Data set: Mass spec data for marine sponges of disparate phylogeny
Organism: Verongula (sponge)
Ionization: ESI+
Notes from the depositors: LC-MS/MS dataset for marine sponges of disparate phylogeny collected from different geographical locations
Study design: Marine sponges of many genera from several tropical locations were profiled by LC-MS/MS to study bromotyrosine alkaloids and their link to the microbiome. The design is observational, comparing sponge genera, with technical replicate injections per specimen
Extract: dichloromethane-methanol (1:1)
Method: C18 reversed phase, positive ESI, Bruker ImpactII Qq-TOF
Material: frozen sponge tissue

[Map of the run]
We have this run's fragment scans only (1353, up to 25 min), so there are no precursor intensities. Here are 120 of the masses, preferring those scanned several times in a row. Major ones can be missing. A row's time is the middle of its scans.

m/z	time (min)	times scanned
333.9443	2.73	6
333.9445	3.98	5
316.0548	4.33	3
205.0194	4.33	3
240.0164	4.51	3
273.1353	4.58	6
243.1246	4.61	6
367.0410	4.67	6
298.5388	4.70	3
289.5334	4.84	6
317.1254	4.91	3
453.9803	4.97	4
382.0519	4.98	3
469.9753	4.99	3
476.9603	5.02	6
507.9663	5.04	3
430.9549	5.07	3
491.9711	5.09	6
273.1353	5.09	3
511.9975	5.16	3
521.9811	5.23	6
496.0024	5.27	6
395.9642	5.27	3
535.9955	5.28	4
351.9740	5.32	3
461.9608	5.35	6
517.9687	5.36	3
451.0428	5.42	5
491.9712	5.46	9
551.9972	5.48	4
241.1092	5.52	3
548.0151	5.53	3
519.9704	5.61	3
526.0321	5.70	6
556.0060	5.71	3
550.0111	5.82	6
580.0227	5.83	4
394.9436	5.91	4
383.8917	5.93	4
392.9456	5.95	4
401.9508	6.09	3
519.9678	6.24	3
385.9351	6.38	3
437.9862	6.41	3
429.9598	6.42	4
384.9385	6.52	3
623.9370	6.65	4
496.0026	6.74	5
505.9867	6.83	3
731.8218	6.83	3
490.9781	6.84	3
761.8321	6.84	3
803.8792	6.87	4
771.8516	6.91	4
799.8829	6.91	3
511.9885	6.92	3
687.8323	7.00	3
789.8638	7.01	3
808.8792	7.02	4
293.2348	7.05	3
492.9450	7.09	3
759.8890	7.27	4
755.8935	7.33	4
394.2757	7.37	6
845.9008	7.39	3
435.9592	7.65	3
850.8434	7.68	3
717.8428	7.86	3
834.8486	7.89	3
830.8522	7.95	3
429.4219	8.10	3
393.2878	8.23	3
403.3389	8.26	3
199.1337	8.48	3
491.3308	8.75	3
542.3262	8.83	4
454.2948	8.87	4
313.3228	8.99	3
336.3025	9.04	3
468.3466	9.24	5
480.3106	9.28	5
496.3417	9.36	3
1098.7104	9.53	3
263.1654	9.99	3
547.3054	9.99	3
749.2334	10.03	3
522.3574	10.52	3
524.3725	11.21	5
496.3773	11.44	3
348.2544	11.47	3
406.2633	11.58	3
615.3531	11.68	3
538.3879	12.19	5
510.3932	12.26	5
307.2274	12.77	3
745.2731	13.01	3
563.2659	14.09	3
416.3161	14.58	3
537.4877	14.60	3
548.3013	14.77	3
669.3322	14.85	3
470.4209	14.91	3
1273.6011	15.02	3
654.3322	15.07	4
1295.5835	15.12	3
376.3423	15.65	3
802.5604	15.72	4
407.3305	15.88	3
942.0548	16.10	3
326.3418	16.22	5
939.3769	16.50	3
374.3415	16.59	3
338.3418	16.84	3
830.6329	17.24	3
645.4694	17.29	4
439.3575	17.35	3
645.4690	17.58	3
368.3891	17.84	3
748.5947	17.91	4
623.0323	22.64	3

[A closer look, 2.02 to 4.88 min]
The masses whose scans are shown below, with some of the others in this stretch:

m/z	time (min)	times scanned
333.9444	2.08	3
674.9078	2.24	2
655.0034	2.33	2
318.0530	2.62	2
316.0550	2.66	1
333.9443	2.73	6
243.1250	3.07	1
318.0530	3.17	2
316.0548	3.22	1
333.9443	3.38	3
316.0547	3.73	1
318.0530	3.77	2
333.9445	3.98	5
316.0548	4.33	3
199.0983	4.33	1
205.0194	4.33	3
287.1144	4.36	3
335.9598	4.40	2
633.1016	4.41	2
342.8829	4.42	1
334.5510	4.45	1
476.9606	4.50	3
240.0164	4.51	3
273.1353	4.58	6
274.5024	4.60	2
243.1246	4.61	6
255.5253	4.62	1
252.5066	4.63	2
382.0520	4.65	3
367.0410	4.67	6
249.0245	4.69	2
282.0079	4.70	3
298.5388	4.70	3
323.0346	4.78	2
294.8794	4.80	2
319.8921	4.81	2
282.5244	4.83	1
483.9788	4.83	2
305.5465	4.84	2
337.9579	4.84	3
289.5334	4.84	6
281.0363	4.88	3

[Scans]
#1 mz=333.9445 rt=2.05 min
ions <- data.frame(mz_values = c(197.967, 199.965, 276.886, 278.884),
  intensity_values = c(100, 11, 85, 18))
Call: Best ion formula, uncertain: C11H14Br2NO+.
Peaks: 276.886: C8H7Br2O+

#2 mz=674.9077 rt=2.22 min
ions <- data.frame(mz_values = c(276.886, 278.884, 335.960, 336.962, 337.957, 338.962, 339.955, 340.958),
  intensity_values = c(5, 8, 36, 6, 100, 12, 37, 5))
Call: Reads as inorganic or metal-containing ion.

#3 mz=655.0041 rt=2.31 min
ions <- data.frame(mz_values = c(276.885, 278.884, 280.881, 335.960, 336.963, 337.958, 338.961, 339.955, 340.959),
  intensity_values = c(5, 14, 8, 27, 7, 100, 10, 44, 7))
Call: Reads as inorganic or metal-containing ion.

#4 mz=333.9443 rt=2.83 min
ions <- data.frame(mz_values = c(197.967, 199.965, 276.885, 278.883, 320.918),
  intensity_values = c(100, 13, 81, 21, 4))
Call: Best ion formula, uncertain: C11H14Br2NO+.
Peaks: 276.885: C8H7Br2O+

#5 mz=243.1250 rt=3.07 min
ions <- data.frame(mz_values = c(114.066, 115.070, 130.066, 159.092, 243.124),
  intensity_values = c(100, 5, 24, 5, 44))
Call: Best ion formula, uncertain: C13H15N4O+.
Peaks: 243.124: C13H15N4O+ precursor; 159.092: C10H11N2+; 130.066: C9H8N+; 114.066: C4H8N3O+

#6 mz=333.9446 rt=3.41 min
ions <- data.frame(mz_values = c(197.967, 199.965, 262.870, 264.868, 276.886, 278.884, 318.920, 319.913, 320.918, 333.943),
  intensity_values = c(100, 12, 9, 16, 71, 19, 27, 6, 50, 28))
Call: Best ion formula, uncertain: C11H14Br2NO+.
Peaks: 333.943: C11H14Br2NO+ precursor; 276.886: C8H7Br2O+; 262.870: C7H5Br2O+

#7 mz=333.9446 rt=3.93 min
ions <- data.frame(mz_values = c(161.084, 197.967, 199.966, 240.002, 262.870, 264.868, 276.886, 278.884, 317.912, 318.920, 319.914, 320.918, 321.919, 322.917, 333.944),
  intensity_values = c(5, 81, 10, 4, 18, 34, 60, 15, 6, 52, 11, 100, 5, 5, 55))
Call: Best ion formula, uncertain: C11H14Br2NO+.
Peaks: 333.944: C11H14Br2NO+ precursor; 317.912: C10H10Br2NO+; 276.886: C8H7Br2O+; 262.870: C7H5Br2O+; 240.002: C10H11BrNO+

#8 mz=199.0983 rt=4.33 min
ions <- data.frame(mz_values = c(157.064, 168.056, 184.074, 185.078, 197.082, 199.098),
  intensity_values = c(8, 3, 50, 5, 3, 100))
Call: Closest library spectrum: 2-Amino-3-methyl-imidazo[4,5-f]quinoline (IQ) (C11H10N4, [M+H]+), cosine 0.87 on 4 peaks; too weak to name it. Candidate ion formulas, none certain: C11H11N4+, score 0.88; C10H15O4+, score 0.10. Top candidate: [M+H]+ of C11H10N4.

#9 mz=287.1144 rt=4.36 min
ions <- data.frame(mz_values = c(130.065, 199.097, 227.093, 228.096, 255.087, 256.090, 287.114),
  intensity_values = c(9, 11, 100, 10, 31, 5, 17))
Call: Candidate ion formulas, none certain: C14H15N4O3+, score 0.51. Top candidate: [M+H]+ of C14H14N4O3. Under C14H15N4O3+: assigned product ions: 255.087 C13H11N4O2+, 227.093 C12H11N4O+, 199.097 C11H11N4+, 130.065 C9H8N+. Precursor loses CH4O to 255.087, C2H4O2 to 227.093.

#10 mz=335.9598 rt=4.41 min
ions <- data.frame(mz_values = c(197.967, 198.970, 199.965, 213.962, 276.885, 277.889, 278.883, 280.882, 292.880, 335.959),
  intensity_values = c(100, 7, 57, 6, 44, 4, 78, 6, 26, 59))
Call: Reads as inorganic or metal-containing ion.

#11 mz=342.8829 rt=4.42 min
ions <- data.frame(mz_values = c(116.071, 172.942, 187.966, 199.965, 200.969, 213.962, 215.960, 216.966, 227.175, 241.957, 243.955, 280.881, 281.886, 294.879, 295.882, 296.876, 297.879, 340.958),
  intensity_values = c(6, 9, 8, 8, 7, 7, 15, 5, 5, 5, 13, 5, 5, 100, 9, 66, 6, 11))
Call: Reads as inorganic or metal-containing ion.

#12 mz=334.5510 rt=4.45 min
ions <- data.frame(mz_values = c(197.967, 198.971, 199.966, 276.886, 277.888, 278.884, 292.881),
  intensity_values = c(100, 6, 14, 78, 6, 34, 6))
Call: Reads as inorganic or metal-containing ion.

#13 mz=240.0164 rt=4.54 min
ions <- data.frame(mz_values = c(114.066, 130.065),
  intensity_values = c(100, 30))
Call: Candidate ion formulas, none certain: C10H10NO2S2+, score 0.18.

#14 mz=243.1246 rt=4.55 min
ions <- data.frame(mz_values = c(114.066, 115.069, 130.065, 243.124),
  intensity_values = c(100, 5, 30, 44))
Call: Best ion formula, uncertain: C13H15N4O+.
Peaks: 243.124: C13H15N4O+ precursor; 130.065: C9H8N+; 114.066: C4H8N3O+

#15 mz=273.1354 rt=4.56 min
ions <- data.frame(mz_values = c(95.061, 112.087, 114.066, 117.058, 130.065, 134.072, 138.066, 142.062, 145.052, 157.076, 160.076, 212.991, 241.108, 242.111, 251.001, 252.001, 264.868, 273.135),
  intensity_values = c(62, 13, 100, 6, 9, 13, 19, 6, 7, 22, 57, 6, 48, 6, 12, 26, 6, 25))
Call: Candidate ion formulas, none certain: C14H17N4O2+, score 0.48. Precursor loses CH4O to 241.108. Low-mass fragments fit 95.061 C5H7N2+.

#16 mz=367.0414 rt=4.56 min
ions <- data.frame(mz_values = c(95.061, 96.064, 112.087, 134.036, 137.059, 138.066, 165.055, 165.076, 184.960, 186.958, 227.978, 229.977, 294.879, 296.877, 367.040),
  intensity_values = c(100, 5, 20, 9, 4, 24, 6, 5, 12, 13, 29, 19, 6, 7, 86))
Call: [M+H]+ of C14H15BrN4O3; best candidate, uncertain: O=C(NCCc1cnc[nH]1)C(Cc1ccc(O)c(Br)c1)=NO.
Structure candidates for C14H15BrN4O3 [M+H]+, most likely first: O=C(NCCc1cnc[nH]1)C(Cc1ccc(O)c(Br)c1)=NO (0.51); something else (0.49)
Peaks: 367.040: C14H16BrN4O3+ precursor; 184.960: C7H6BrO+; 165.076: C7H9N4O+; 165.055: C9H9O3+; 138.066: C6H8N3O+; 137.059: C8H9O2+; 112.087: C5H10N3+; 95.061: C5H7N2+

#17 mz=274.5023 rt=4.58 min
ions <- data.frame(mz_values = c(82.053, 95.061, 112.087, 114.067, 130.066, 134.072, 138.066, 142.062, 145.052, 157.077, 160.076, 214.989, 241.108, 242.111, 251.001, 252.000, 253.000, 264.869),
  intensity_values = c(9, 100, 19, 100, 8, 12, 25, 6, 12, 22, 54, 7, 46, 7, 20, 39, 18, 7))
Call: Not annotated.

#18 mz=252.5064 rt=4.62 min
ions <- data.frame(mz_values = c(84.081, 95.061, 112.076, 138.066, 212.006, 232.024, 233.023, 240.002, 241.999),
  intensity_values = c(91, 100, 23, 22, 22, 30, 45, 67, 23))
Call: No confident match or formula.

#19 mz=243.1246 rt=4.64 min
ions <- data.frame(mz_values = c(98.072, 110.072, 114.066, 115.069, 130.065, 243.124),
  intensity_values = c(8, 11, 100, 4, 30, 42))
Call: Best ion formula, uncertain: C13H15N4O+.
Peaks: 243.124: C13H15N4O+ precursor; 130.065: C9H8N+; 114.066: C4H8N3O+; 110.072: C5H8N3+; 98.072: C4H8N3+

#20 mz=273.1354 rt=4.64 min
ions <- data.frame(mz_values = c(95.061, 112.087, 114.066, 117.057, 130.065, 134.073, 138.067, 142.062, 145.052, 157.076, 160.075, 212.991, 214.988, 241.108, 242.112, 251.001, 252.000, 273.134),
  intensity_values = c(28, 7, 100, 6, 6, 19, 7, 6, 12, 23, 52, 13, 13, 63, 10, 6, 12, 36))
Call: Candidate ion formulas, none certain: C14H17N4O2+, score 0.45. Precursor loses CH4O to 241.108. Low-mass fragments fit 130.065 C9H8N+, 95.061 C5H7N2+.

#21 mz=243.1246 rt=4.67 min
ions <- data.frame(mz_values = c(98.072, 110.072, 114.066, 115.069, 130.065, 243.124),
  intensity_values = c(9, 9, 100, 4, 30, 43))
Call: Best ion formula, uncertain: C13H15N4O+.
Peaks: 243.124: C13H15N4O+ precursor; 130.065: C9H8N+; 114.066: C4H8N3O+; 110.072: C5H8N3+; 98.072: C4H8N3+

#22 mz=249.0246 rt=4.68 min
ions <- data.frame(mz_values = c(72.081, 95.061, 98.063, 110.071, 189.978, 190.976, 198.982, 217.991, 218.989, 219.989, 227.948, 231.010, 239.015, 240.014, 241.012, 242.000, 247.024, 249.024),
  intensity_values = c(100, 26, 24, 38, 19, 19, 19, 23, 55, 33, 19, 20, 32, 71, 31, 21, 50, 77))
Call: Unknown.

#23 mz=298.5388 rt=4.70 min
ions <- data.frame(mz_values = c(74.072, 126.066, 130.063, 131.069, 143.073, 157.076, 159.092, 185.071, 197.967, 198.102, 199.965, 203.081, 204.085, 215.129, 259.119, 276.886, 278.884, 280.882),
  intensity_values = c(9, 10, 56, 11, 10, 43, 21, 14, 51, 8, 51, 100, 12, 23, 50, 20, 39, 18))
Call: Low-mass fragments fit 74.072 C2H8N3+.

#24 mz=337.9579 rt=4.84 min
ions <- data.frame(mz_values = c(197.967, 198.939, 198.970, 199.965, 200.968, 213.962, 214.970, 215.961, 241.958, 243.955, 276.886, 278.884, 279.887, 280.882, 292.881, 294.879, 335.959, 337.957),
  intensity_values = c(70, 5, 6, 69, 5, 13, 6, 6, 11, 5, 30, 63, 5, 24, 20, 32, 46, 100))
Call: Reads as inorganic or metal-containing ion.

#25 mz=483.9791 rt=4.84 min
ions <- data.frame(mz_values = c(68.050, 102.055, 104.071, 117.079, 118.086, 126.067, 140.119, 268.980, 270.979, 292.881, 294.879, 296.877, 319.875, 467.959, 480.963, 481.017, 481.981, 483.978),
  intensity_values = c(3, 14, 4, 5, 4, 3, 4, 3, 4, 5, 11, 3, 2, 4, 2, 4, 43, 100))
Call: Low-mass fragments fit 118.086 C5H12NO2+, 104.071 C4H10NO2+, 102.055 C4H8NO2+, 68.050 C4H6N+.

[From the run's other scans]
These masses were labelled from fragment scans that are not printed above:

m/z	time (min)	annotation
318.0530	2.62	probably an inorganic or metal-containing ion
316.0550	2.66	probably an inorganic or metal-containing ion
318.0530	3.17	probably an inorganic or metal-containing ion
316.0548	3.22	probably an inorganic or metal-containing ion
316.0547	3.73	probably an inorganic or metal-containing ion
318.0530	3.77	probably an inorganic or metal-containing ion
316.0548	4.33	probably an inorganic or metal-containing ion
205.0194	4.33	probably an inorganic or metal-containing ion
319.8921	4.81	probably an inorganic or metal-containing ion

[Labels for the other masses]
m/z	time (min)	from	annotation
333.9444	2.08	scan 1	tentatively C11H14Br2NO+
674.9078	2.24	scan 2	probably an inorganic or metal-containing ion
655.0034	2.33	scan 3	probably an inorganic or metal-containing ion
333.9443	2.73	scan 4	tentatively C11H14Br2NO+
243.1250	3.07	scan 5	tentatively C13H15N4O+
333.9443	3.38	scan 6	tentatively C11H14Br2NO+
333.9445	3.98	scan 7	tentatively C11H14Br2NO+
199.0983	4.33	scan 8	unassigned
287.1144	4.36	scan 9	unassigned
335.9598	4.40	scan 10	probably an inorganic or metal-containing ion
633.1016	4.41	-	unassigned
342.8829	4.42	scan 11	probably an inorganic or metal-containing ion
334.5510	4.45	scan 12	probably an inorganic or metal-containing ion
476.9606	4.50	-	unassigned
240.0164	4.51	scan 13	unassigned
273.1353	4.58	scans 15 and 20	unassigned
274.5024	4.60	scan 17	unassigned
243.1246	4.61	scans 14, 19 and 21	tentatively C13H15N4O+
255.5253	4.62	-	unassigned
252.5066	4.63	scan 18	unassigned
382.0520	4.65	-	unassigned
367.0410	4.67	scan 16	tentatively O=C(NCCc1cnc[nH]1)C(Cc1ccc(O)c(Br)c1)=NO, C14H15BrN4O3 [M+H]+
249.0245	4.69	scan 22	unassigned
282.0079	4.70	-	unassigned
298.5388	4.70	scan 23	unassigned
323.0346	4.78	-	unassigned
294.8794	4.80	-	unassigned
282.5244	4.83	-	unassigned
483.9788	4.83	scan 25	unassigned
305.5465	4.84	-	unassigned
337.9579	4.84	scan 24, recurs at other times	probably an inorganic or metal-containing ion (perhaps background, or a peak's tail)
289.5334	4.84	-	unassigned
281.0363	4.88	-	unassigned